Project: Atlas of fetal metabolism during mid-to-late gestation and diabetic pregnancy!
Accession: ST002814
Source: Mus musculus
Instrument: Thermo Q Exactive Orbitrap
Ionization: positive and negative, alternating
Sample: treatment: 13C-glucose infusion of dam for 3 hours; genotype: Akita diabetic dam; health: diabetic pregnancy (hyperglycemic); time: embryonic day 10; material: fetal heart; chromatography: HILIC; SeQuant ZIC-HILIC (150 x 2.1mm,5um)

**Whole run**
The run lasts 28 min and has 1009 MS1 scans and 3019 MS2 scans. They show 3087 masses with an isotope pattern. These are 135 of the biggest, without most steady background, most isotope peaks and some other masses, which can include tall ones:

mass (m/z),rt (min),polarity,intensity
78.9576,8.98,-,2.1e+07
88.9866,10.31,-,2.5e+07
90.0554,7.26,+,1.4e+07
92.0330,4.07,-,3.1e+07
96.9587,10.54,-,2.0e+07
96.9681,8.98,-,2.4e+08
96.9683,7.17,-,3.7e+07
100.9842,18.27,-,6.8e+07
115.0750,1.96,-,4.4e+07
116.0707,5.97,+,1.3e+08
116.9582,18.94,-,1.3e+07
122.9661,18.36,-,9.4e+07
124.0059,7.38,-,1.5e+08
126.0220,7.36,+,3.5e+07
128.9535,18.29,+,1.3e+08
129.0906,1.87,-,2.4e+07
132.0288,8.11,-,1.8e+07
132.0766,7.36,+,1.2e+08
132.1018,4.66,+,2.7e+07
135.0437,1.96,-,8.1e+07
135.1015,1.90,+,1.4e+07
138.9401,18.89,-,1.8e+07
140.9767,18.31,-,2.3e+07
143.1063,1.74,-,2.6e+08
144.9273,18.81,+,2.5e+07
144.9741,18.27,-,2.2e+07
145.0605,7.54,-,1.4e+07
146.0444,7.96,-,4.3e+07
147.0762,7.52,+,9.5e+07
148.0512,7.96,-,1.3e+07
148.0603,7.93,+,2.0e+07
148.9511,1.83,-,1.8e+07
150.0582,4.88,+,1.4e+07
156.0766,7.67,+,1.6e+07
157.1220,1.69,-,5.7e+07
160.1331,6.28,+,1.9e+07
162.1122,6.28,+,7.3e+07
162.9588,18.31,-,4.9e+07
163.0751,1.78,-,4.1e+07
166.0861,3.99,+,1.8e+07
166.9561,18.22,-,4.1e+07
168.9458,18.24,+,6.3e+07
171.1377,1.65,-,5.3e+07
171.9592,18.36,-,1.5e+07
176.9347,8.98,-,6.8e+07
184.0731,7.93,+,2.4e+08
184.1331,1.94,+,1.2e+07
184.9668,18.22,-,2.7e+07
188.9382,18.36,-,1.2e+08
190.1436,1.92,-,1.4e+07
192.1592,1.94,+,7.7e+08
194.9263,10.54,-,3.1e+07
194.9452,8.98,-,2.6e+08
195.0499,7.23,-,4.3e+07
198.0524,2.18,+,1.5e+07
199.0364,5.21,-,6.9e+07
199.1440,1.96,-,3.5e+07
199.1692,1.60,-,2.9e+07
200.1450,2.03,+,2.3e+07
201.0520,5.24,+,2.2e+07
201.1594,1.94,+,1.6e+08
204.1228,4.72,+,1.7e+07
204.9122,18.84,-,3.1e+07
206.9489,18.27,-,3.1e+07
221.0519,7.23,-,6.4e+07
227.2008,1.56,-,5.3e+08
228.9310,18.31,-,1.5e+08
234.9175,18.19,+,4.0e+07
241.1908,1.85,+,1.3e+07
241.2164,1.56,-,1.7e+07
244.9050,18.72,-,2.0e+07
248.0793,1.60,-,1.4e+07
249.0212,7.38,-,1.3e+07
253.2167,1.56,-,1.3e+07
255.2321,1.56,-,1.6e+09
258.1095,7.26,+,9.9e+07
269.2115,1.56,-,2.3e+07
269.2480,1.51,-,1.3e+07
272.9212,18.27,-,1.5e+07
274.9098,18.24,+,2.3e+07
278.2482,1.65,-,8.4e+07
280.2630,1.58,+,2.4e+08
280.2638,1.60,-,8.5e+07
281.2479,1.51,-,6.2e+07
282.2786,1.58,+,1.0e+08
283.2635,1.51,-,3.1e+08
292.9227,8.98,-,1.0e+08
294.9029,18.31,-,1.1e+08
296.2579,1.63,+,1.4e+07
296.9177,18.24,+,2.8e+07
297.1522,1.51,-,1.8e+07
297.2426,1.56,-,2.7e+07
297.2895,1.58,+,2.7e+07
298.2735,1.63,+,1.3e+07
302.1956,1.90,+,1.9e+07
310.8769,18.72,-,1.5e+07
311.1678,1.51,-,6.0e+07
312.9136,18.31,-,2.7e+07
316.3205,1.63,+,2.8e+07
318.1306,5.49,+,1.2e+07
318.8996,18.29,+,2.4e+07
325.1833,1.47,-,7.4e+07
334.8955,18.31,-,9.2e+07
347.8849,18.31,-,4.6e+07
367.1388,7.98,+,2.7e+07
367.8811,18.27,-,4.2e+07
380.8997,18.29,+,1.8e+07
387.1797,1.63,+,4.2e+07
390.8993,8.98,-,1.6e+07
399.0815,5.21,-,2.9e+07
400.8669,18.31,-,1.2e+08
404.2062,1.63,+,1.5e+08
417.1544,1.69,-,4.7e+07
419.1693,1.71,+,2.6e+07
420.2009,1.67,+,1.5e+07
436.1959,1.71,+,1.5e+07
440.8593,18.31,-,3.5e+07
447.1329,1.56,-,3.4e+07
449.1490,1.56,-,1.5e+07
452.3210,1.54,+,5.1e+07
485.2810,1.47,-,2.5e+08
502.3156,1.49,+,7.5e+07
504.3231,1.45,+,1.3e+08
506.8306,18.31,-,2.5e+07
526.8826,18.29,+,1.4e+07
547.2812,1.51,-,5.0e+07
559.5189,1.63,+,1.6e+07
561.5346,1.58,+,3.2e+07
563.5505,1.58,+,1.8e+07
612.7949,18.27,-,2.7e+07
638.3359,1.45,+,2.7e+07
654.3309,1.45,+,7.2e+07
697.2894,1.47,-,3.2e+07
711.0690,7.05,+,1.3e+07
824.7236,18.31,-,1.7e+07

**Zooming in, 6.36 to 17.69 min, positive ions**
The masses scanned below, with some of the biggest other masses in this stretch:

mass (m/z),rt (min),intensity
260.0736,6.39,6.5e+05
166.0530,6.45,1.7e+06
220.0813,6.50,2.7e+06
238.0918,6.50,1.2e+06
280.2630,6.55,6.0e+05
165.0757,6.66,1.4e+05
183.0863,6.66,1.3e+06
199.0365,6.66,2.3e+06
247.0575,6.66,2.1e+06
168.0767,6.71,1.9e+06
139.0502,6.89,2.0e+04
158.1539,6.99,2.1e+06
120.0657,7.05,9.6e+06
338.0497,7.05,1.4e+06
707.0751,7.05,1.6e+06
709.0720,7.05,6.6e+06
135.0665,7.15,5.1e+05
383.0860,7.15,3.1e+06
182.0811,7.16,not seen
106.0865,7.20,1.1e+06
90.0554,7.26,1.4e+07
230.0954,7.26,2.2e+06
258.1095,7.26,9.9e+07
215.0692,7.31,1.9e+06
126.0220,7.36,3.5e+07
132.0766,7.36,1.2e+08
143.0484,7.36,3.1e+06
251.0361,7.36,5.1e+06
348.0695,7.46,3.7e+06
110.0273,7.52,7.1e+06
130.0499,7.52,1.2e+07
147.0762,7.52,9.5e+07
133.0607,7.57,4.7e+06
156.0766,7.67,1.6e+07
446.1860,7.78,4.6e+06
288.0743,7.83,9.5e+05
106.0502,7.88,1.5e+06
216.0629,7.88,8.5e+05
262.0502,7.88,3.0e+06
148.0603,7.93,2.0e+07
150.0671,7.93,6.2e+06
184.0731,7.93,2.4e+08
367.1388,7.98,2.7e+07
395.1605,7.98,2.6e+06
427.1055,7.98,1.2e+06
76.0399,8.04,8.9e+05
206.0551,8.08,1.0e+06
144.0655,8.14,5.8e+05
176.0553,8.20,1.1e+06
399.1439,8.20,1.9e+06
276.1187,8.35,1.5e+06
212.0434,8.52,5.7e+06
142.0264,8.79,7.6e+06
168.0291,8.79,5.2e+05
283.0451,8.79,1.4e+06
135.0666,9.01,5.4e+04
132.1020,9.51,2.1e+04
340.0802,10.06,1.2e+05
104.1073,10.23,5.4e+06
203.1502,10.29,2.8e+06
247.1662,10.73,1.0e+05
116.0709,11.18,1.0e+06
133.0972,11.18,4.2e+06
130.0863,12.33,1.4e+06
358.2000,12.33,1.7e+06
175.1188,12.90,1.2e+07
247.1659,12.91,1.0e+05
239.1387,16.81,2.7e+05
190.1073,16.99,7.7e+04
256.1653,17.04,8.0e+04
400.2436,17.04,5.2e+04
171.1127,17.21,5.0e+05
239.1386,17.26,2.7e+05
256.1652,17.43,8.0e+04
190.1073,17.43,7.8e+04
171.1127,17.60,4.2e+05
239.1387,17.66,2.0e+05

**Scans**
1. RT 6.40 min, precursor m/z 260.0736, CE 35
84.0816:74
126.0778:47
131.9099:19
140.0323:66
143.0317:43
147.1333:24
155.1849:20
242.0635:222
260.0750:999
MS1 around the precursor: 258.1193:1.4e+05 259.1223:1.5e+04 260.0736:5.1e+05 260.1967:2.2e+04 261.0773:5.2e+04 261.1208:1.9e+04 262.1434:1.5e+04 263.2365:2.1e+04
C8H15NNaO7+; most likely C8H15NO7 as [M+Na]+. No structure assigned. Estimated probability 0.98.
Possible structures for C8H15NO7 [M+Na]+ (probability):
  N-glycolyl-mannosamine, O=CC(NC(=O)CO)C(O)C(O)C(O)CO: 0.06
  O=C(CO)NC1C(O)OC(CO)C(O)C1O: 0.05
  O=CC(NCC(=O)O)C(O)C(O)C(O)CO: 0.05
  N-acetyl-glucosaminic acid, CC(=O)NC(C(=O)O)C(O)C(O)C(O)CO: 0.04
  not listed: 0.80
Fragment ions:
  260.0750: C8H15NNaO7+ precursor
  242.0635: C8H13NNaO6+ (H2O lost)
  143.0317: C4H8NaO4+
  140.0323: C4H7NNaO3+
  84.0816: C5H10N+

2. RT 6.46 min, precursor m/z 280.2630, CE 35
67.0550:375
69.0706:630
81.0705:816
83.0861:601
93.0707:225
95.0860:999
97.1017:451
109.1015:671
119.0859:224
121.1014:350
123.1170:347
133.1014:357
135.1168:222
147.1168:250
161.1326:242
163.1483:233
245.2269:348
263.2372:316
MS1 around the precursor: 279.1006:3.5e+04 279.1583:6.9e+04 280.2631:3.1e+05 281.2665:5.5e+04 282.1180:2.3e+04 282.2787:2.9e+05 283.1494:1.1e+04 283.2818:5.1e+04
Tentatively the lipid FA 18:2 amide (C18H33NO, [M+H]+). Estimated probability 0.66.
Fragment ions:
  263.2372: C18H31O+ (NH3 lost)
  245.2269: C18H29+ (H2O + NH3 lost)
  163.1483: C12H19+
  147.1168: C11H15+
  135.1168: C10H15+
  133.1014: C10H13+
  123.1170: C9H15+
  121.1014: C9H13+
  119.0859: C9H11+
  109.1015: C8H13+
  97.1017: C7H13+
  95.0860: C7H11+
  93.0707: C7H9+
  83.0861: C6H11+
  81.0705: C6H9+
  69.0706: C5H9+
  67.0550: C5H7+

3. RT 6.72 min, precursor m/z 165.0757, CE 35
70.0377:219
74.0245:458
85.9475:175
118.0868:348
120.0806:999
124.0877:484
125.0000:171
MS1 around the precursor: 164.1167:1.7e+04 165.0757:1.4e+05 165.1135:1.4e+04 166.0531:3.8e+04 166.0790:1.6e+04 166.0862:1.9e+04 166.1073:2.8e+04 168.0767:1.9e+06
No confident formula. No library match.

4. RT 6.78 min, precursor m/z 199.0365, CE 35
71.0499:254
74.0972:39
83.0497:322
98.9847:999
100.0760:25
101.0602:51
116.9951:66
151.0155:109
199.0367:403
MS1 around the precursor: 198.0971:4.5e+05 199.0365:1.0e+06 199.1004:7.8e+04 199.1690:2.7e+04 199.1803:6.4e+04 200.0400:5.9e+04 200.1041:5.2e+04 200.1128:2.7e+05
C5H12O6P+; most likely C5H11O6P as [M+H]+. No structure assigned. Estimated probability 0.74.
Possible structures (probability):
  2-C-Methylerythritol 4-phosphate, CC(O)(CO)C(O)COP(=O)(O)O as [M+H-H2O]+: 0.06
  CC1(CO)OP(=O)(O)OCC1O as [M+H]+: 0.05
  O=P1(O)OCC(CO)(CO)CO1 as [M+H]+: 0.04
  O=P(O)(O)OCC1(CO)COC1 as [M+H]+ (in silico): 0.03
  not listed: 0.82
Fragment ions:
  199.0367: C5H12O6P+ precursor
  151.0155: C4H8O4P+ (CH4O2 lost)
  116.9951: H6O5P+ (C5H6O lost)
  101.0602: C5H9O2+ (H3PO4 lost)
  98.9847: H4O4P+
  83.0497: C5H7O+
  71.0499: C4H7O+

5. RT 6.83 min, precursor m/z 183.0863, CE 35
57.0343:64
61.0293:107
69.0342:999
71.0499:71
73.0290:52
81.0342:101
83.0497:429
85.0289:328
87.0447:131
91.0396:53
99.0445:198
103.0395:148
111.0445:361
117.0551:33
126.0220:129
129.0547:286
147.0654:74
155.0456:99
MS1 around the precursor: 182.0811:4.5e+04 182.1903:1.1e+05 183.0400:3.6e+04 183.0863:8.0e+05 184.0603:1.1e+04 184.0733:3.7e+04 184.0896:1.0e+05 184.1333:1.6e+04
C6H14O6, [M+H]+: Mannitol or an isomer (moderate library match). OCC(O)C(O)C(O)C(O)CO Regioisomers cannot be ruled out by MS2.
Fragment ions:
  147.0654: C6H11O4+ (2 H2O lost)
  129.0547: C6H9O3+ (3 H2O lost)
  117.0551: C5H9O3+
  111.0445: C6H7O2+
  103.0395: C4H7O3+
  99.0445: C5H7O2+
  91.0396: C3H7O3+ (C3H8O3 lost)
  87.0447: C4H7O2+
  85.0289: C4H5O2+
  83.0497: C5H7O+
  81.0342: C5H5O+
  73.0290: C3H5O2+
  71.0499: C4H7O+
  69.0342: C4H5O+
  61.0293: C2H5O2+
  57.0343: C3H5O+

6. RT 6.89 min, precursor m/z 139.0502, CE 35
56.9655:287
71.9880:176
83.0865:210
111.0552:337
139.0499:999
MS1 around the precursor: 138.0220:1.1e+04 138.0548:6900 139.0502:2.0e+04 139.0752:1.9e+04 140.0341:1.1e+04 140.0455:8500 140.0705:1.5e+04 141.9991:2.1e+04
Ion formula probably C6H7N2O2+.

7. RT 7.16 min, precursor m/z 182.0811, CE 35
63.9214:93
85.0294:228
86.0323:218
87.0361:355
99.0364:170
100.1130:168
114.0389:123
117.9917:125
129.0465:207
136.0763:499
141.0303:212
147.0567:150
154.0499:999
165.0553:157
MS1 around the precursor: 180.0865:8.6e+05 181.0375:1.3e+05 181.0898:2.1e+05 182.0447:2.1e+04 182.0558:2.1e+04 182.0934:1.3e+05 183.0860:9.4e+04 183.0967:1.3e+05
C9H12NO3+; most likely C9H11NO3 as [M+H]+. No structure assigned. Estimated probability 0.91.
Possible structures for C9H11NO3 [M+H]+ (probability):
  Tyrosine, NC(Cc1ccc(O)cc1)C(=O)O: 0.24
  not listed: 0.76
Fragment ions:
  165.0553: C9H9O3+ (NH3 lost)
  154.0499: C7H8NO3+ (C2H4 lost)
  136.0763: C8H10NO+ (CH2O2 lost)
  85.0294: C4H5O2+ (C5H7NO lost)

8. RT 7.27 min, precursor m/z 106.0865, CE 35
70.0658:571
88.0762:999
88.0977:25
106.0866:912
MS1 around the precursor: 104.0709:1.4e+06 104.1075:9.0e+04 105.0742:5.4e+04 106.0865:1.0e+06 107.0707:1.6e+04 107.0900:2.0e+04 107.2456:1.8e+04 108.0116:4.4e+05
[M+H]+ of C4H11NO2: Diethanolamine, OCCNCCO. Estimated probability 0.95.
Possible structures for C4H11NO2 [M+H]+ (probability):
  Diethanolamine, OCCNCCO: 0.95
  not listed: 0.05
Fragment ions:
  106.0866: C4H12NO2+ precursor
  88.0762: C4H10NO+ (H2O lost)
  70.0658: C4H8N+ (2 H2O lost)

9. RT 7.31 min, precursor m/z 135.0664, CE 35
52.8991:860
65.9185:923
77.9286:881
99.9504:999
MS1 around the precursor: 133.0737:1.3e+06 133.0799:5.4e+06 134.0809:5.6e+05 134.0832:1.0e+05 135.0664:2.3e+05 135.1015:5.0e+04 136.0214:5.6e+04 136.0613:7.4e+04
Ion formula probably C6H7N4+. Much of the strong signal is not assigned to this ion.

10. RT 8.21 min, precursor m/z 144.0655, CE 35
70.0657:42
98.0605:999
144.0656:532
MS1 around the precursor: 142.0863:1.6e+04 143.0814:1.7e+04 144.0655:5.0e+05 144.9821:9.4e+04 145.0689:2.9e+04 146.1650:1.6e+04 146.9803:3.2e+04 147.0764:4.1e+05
The ion is C6H10NO3+. Estimated probability 1.00.
Fragment ions:
  144.0656: C6H10NO3+ precursor
  98.0605: C5H8NO+ (CH2O2 lost)
  70.0657: C4H8N+ (C2H2O3 lost)

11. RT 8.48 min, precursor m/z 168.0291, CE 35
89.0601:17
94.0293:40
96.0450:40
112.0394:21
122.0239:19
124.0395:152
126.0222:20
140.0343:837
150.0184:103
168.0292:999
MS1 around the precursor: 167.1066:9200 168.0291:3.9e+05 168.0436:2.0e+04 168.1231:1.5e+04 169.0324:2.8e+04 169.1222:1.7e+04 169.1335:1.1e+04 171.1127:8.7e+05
Formula C7H5NO4, ion [M+H]+. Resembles 2,6-Pyridinedicarboxylic acid (O=C(O)c1cccc(C(=O)O)n1) but not peak for peak; possibly an isomer.
Fragment ions:
  168.0292: C7H6NO4+ precursor
  150.0184: C7H4NO3+ (H2O lost)
  140.0343: C6H6NO3+ (CO lost)
  122.0239: C6H4NO2+ (CH2O2 lost)
  112.0394: C5H6NO2+ (C2O2 lost)
  94.0293: C5H4NO+ (C2H2O3 lost)

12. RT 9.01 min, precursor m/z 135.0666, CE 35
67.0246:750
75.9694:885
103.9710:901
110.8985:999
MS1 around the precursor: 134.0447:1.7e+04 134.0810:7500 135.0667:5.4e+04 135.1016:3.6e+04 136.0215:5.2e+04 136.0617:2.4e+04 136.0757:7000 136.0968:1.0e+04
Ion formula probably C6H7N4+. Much of the strong signal is not assigned to this ion.

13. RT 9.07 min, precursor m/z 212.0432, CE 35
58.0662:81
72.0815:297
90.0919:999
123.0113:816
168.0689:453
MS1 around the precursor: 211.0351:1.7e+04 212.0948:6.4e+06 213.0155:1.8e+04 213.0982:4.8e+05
Ion formula probably C4H11N3O5P+. The spectrum may be mixed.

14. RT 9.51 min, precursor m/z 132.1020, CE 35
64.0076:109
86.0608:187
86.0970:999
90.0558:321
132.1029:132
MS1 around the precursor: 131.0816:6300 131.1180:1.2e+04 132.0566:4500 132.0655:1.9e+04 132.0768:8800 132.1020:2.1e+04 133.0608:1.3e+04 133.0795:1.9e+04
C6H14NO2+; most likely C6H13NO2 as [M+H]+. No structure assigned. Estimated probability 0.90. Class: Carboxylic acids and derivatives. The spectrum may be mixed.
Possible structures for C6H13NO2 [M+H]+ (probability):
  2-(propylamino)propanoic acid, CCCNC(C)C(=O)O: 0.11
  not listed: 0.89
Fragment ions:
  132.1029: C6H14NO2+ precursor
  90.0558: C3H8NO2+ (C3H6 lost)
  86.0970: C5H12N+ (CH2O2 lost)
  86.0608: C4H8NO+ (C2H6O lost)

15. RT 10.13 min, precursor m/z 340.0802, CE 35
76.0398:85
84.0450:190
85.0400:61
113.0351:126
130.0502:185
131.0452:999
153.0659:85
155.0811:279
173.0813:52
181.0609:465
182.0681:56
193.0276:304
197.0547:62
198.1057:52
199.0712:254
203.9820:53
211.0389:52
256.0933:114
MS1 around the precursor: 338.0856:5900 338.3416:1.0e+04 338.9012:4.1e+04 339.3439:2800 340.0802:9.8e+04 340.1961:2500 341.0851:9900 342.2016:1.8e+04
[M+H]+ of C10H17N3O8S; probably NC(CCC(=O)NC(CS(=O)O)C(=O)NCC(=O)O)C(=O)O or a near isomer. Estimated probability 0.73.
Fragment ions:
  256.0933: C10H14N3O5+
  211.0389: C5H11N2O5S+
  203.9820: C2H6NO8S+
  199.0712: C8H11N2O4+
  193.0276: C5H9N2O4S+
  181.0609: C8H9N2O3+
  173.0813: C8H13O4+
  155.0811: C7H11N2O2+
  153.0659: C7H9N2O2+
  131.0452: C4H7N2O3+
  130.0502: C5H8NO3+
  113.0351: C4H5N2O2+
  85.0400: C3H5N2O+
  84.0450: C4H6NO+
  76.0398: C2H6NO2+

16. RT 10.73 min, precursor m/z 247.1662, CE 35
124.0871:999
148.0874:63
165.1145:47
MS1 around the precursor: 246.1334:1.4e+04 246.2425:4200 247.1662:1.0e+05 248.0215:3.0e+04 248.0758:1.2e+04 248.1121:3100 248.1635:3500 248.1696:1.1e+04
Ion formula probably C12H19N6+. This scan alone may not settle the call. Estimated probability 0.73.
Fragment ions:
  165.1145: C8H13N4+ (C4H6N2 lost)
  148.0874: C8H10N3+ (C4H9N3 lost)
  124.0871: C6H10N3+

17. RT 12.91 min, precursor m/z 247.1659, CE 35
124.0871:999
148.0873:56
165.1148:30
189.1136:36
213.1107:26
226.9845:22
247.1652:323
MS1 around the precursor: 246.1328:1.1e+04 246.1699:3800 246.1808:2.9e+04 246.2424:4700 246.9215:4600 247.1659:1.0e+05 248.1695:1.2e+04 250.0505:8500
Ion formula probably C12H19N6+. Estimated probability 0.74.
Fragment ions:
  247.1652: C12H19N6+ precursor
  148.0873: C8H10N3+ (C4H9N3 lost)
  124.0871: C6H10N3+

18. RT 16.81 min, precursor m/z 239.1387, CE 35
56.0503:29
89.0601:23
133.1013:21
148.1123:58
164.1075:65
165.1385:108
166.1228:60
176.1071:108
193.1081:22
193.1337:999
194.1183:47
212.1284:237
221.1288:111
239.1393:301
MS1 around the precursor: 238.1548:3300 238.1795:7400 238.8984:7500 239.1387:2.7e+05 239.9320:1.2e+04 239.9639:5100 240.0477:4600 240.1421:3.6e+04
The ion is C12H19N2O3+. Estimated probability 0.98.
Possible structures for C12H18N2O3 [M+H]+ (probability):
  O=C(O)C1C2CNCC(C2)C2CCCC(=O)N21: 0.04
  2-amino-6-(2-formyl-5-methylpyrrol-1-yl)hexanoic acid, Cc1ccc(C=O)n1CCCCC(N)C(=O)O (in silico): 0.04
  O=C(O)C1CC2(CN1)CC1(CCCC1)NC2=O: 0.03
  not listed: 0.89
Fragment ions:
  239.1393: C12H19N2O3+ precursor
  221.1288: C12H17N2O2+ (H2O lost)
  212.1284: C11H18NO3+ (HCN lost)
  194.1183: C11H16NO2+ (CH3NO lost)
  193.1337: C11H17N2O+ (CH2O2 lost)
  176.1071: C11H14NO+ (CH5NO2 lost)
  166.1228: C10H16NO+ (C2H3NO2 lost)
  165.1385: C10H17N2+ (C2H2O3 lost)
  164.1075: C10H14NO+ (C2H5NO2 lost)
  148.1123: C10H14N+ (C2H5NO3 lost)

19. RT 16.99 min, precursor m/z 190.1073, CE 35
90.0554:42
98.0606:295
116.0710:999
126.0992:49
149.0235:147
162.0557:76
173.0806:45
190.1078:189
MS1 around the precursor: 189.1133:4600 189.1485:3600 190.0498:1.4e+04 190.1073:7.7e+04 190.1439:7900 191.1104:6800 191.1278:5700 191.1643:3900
The ion is C8H16NO4+. Estimated probability 1.00. Class: Carboxylic acids and derivatives.
Fragment ions:
  190.1078: C8H16NO4+ precursor
  173.0806: C8H13O4+ (NH3 lost)
  116.0710: C5H10NO2+ (C3H6O2 lost)
  98.0606: C5H8NO+ (C3H8O3 lost)
  90.0554: C3H8NO2+

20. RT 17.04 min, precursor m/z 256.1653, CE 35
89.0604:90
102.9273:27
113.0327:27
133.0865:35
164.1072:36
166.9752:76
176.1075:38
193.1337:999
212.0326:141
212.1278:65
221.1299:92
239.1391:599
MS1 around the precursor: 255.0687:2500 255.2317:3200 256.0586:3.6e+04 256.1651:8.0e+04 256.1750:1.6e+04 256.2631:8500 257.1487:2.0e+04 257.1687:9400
C12H22N3O3+; most likely C12H18N2O3 as [M+NH4]+. No structure assigned. Estimated probability 0.93.
Fragment ions:
  239.1391: C12H19N2O3+ (NH3 lost)
  221.1299: C12H17N2O2+ (H2O + NH3 lost)
  212.1278: C11H18NO3+ (CH4N2 lost)
  193.1337: C11H17N2O+ (CH5NO2 lost)

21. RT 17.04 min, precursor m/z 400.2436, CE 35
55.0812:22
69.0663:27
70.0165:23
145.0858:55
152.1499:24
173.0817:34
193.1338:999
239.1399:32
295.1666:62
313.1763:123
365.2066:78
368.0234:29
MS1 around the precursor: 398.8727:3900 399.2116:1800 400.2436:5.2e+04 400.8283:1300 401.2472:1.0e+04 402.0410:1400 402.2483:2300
Tentative formulas, best first: C19H34N3O6+ 0.65. Top candidate: [M+H]+ of C19H33N3O6. Under C19H34N3O6+: assigned ions: 365.2066 C19H29N2O5+, 313.1763 C15H25N2O5+, 295.1666 C15H23N2O4+, 193.1338 C11H17N2O+, 145.0858 C7H13O3+. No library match.

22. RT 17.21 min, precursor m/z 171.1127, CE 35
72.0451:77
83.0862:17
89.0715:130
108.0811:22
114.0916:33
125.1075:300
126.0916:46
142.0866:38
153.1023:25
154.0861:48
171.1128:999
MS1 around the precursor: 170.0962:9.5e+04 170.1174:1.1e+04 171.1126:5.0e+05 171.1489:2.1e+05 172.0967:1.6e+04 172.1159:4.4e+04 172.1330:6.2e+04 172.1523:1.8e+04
The ion is C8H15N2O2+. Estimated probability 0.99.
Possible structures for C8H14N2O2 [M+H]+ (probability):
  1,5-diazecane-2,6-dione, O=C1CCCCNC(=O)CCN1: 0.10
  not listed: 0.90
Fragment ions:
  171.1128: C8H15N2O2+ precursor
  154.0861: C8H12NO2+ (NH3 lost)
  153.1023: C8H13N2O+ (H2O lost)
  142.0866: C7H12NO2+ (CH3N lost)
  126.0916: C7H12NO+ (CH3NO lost)
  125.1075: C7H13N2+ (CH2O2 lost)
  114.0916: C6H12NO+ (C2H3NO lost)
  108.0811: C7H10N+ (CH5NO2 lost)
  89.0715: C3H9N2O+ (C5H6O lost)
  83.0862: C6H11+ (C2H4N2O2 lost)
  72.0451: C3H6NO+ (C5H9NO lost)

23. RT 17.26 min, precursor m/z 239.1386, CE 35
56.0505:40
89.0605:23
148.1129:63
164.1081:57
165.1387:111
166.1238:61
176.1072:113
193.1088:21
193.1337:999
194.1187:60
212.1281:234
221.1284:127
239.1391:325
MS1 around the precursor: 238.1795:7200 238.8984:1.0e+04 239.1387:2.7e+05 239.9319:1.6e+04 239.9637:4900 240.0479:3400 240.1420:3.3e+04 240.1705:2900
The ion is C12H19N2O3+. Estimated probability 0.98.
Possible structures for C12H18N2O3 [M+H]+ (probability):
  O=C(O)C1C2CNCC(C2)C2CCCC(=O)N21: 0.04
  2-amino-6-(2-formyl-5-methylpyrrol-1-yl)hexanoic acid, Cc1ccc(C=O)n1CCCCC(N)C(=O)O (in silico): 0.04
  O=C(O)C1CC2(CN1)CC1(CCCC1)NC2=O: 0.03
  not listed: 0.89
Fragment ions:
  239.1391: C12H19N2O3+ precursor
  221.1284: C12H17N2O2+ (H2O lost)
  212.1281: C11H18NO3+ (HCN lost)
  194.1187: C11H16NO2+ (CH3NO lost)
  193.1337: C11H17N2O+ (CH2O2 lost)
  176.1072: C11H14NO+ (CH5NO2 lost)
  166.1238: C10H16NO+ (C2H3NO2 lost)
  165.1387: C10H17N2+ (C2H2O3 lost)
  164.1081: C10H14NO+ (C2H5NO2 lost)
  148.1129: C10H14N+ (C2H5NO3 lost)
  56.0505: C3H6N+

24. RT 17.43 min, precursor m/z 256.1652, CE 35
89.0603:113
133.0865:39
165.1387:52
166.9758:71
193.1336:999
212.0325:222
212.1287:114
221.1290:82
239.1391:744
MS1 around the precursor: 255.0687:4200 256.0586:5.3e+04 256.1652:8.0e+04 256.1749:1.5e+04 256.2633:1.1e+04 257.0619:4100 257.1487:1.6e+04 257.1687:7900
C12H22N3O3+; most likely C12H18N2O3 as [M+NH4]+. No structure assigned. Estimated probability 0.94.
Fragment ions:
  239.1391: C12H19N2O3+ (NH3 lost)
  221.1290: C12H17N2O2+ (H2O + NH3 lost)
  212.1287: C11H18NO3+ (CH4N2 lost)
  193.1336: C11H17N2O+ (CH5NO2 lost)
  165.1387: C10H17N2+ (C2H5NO3 lost)

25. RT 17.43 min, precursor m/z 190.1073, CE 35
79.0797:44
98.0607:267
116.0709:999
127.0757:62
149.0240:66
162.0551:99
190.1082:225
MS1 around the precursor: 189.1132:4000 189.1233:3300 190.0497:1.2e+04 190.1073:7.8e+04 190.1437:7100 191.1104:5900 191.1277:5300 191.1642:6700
The ion is C8H16NO4+. Estimated probability 1.00. Class: Carboxylic acids and derivatives.
Fragment ions:
  190.1082: C8H16NO4+ precursor
  127.0757: C7H11O2+ (CH5NO2 lost)
  116.0709: C5H10NO2+ (C3H6O2 lost)
  98.0607: C5H8NO+ (C3H8O3 lost)

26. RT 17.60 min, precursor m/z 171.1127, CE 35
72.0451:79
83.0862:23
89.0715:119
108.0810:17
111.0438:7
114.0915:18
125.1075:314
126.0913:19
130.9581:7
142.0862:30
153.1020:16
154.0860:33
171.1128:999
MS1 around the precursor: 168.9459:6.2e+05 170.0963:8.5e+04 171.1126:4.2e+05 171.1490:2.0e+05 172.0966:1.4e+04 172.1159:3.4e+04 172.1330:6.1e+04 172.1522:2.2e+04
The ion is C8H15N2O2+. Estimated probability 0.99.
Possible structures for C8H14N2O2 [M+H]+ (probability):
  1,5-diazecane-2,6-dione, O=C1CCCCNC(=O)CCN1: 0.10
  not listed: 0.90
Fragment ions:
  171.1128: C8H15N2O2+ precursor
  154.0860: C8H12NO2+ (NH3 lost)
  153.1020: C8H13N2O+ (H2O lost)
  142.0862: C7H12NO2+ (CH3N lost)
  126.0913: C7H12NO+ (CH3NO lost)
  125.1075: C7H13N2+ (CH2O2 lost)
  114.0915: C6H12NO+ (C2H3NO lost)
  108.0810: C7H10N+ (CH5NO2 lost)
  89.0715: C3H9N2O+ (C5H6O lost)
  83.0862: C6H11+ (C2H4N2O2 lost)
  72.0451: C3H6NO+ (C5H9NO lost)

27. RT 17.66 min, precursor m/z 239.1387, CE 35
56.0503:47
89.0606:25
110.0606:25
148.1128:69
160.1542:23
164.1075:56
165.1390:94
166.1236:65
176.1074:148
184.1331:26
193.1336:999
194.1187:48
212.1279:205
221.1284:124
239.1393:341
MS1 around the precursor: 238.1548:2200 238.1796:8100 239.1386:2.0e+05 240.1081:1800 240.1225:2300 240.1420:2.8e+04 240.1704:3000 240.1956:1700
The ion is C12H19N2O3+. Estimated probability 0.98. Class: Carboxylic acids and derivatives.
Possible structures for C12H18N2O3 [M+H]+ (probability):
  O=C(O)C1C2CNCC(C2)C2CCCC(=O)N21: 0.04
  2-amino-6-(2-formyl-5-methylpyrrol-1-yl)hexanoic acid, Cc1ccc(C=O)n1CCCCC(N)C(=O)O (in silico): 0.04
  O=C(O)C1CC2(CN1)CC1(CCCC1)NC2=O: 0.03
  not listed: 0.89
Fragment ions:
  239.1393: C12H19N2O3+ precursor
  221.1284: C12H17N2O2+ (H2O lost)
  212.1279: C11H18NO3+ (HCN lost)
  194.1187: C11H16NO2+ (CH3NO lost)
  193.1336: C11H17N2O+ (CH2O2 lost)
  176.1074: C11H14NO+ (CH5NO2 lost)
  166.1236: C10H16NO+ (C2H3NO2 lost)
  165.1390: C10H17N2+ (C2H2O3 lost)
  164.1075: C10H14NO+ (C2H5NO2 lost)
  148.1128: C10H14N+ (C2H5NO3 lost)
  56.0503: C3H6N+

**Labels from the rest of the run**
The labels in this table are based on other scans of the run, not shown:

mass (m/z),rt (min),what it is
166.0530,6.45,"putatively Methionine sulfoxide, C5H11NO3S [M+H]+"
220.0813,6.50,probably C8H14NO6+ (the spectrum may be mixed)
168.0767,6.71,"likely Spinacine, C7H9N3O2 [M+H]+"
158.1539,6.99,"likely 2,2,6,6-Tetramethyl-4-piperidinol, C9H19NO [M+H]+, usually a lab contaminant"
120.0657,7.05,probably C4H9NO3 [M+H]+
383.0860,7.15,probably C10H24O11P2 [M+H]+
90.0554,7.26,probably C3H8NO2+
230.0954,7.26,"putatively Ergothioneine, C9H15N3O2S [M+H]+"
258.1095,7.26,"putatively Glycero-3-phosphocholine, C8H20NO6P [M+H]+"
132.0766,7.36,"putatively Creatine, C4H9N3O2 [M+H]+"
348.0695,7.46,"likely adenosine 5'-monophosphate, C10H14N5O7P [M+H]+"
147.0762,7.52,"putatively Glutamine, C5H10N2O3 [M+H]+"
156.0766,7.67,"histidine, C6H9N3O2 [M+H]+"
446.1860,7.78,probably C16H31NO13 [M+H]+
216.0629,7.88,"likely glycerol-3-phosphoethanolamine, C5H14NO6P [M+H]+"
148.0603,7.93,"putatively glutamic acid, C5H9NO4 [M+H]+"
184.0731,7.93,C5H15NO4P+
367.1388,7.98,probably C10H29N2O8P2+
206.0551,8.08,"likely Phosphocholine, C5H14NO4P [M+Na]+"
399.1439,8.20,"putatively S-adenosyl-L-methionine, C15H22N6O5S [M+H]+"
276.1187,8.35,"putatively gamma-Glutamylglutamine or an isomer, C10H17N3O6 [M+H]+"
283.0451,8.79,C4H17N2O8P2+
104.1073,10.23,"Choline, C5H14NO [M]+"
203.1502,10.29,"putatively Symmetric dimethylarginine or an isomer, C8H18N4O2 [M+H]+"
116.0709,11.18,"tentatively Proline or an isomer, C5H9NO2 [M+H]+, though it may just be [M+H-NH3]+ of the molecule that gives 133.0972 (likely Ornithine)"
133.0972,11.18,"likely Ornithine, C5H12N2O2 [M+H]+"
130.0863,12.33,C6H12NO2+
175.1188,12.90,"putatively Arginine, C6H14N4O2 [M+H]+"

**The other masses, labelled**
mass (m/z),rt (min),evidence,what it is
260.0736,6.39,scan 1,probably C8H15NO7 [M+Na]+
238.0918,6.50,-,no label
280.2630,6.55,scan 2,"tentatively FA 18:2 amide, C18H33NO [M+H]+"
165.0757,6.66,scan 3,no label
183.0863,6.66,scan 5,"tentatively Mannitol or an isomer, C6H14O6 [M+H]+"
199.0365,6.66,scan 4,probably C5H11O6P [M+H]+
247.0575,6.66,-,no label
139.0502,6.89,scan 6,tentatively C6H7N2O2+
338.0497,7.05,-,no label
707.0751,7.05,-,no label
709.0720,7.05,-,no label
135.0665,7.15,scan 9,tentatively C6H7N4+ (the spectrum may be mixed)
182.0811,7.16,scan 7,"probably C9H11NO3 [M+H]+ (not in the survey scan, so doubtful)"
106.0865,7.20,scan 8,"Diethanolamine, C4H11NO2 [M+H]+, usually a lab contaminant"
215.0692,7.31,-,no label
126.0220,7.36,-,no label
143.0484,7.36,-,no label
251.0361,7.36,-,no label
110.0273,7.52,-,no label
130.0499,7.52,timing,probably [M+H-NH3]+ of the molecule that gives 147.0762 (putatively Glutamine)
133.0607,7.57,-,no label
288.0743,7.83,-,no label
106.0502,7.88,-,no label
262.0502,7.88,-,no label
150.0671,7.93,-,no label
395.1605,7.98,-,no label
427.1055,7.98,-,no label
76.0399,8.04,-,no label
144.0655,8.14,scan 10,C6H10NO3+
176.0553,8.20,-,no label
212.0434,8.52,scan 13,tentatively C4H11N3O5P+ (the spectrum may be mixed)
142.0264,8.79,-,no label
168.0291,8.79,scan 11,"tentatively 2,6-Pyridinedicarboxylic acid or an isomer, C7H5NO4 [M+H]+"
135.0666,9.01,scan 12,tentatively C6H7N4+ (the spectrum may be mixed)
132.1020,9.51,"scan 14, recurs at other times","probably C6H13NO2 [M+H]+ (the spectrum may be mixed) (perhaps background, or a peak's tail)"
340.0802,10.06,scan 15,"likely NC(CCC(=O)NC(CS(=O)O)C(=O)NCC(=O)O)C(=O)O or an isomer, C10H17N3O8S [M+H]+"
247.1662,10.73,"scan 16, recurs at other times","tentatively C12H19N6+ (perhaps background, or a peak's tail)"
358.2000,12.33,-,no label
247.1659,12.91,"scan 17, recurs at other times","tentatively C12H19N6+ (perhaps background, or a peak's tail)"
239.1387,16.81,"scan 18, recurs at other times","C12H19N2O3+ (perhaps background, or a peak's tail)"
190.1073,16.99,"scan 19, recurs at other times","C8H16NO4+ (perhaps background, or a peak's tail)"
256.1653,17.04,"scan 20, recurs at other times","probably C12H18N2O3 [M+NH4]+ (perhaps background, or a peak's tail)"
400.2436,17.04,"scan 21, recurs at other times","no label (perhaps background, or a peak's tail)"
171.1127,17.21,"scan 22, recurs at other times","C8H15N2O2+ (perhaps background, or a peak's tail)"
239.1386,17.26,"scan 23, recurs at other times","C12H19N2O3+ (perhaps background, or a peak's tail)"
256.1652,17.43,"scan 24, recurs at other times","probably C12H18N2O3 [M+NH4]+ (perhaps background, or a peak's tail)"
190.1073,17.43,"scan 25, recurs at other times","C8H16NO4+ (perhaps background, or a peak's tail)"
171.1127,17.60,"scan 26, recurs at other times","C8H15N2O2+ (perhaps background, or a peak's tail)"
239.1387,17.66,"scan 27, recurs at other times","C12H19N2O3+ (perhaps background, or a peak's tail)"

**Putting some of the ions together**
- At 7.52 min, 2 masses probably come from one molecule, putatively Glutamine (C5H10N2O3): 147.0762 [M+H]+ and 130.0499 [M+H-NH3]+.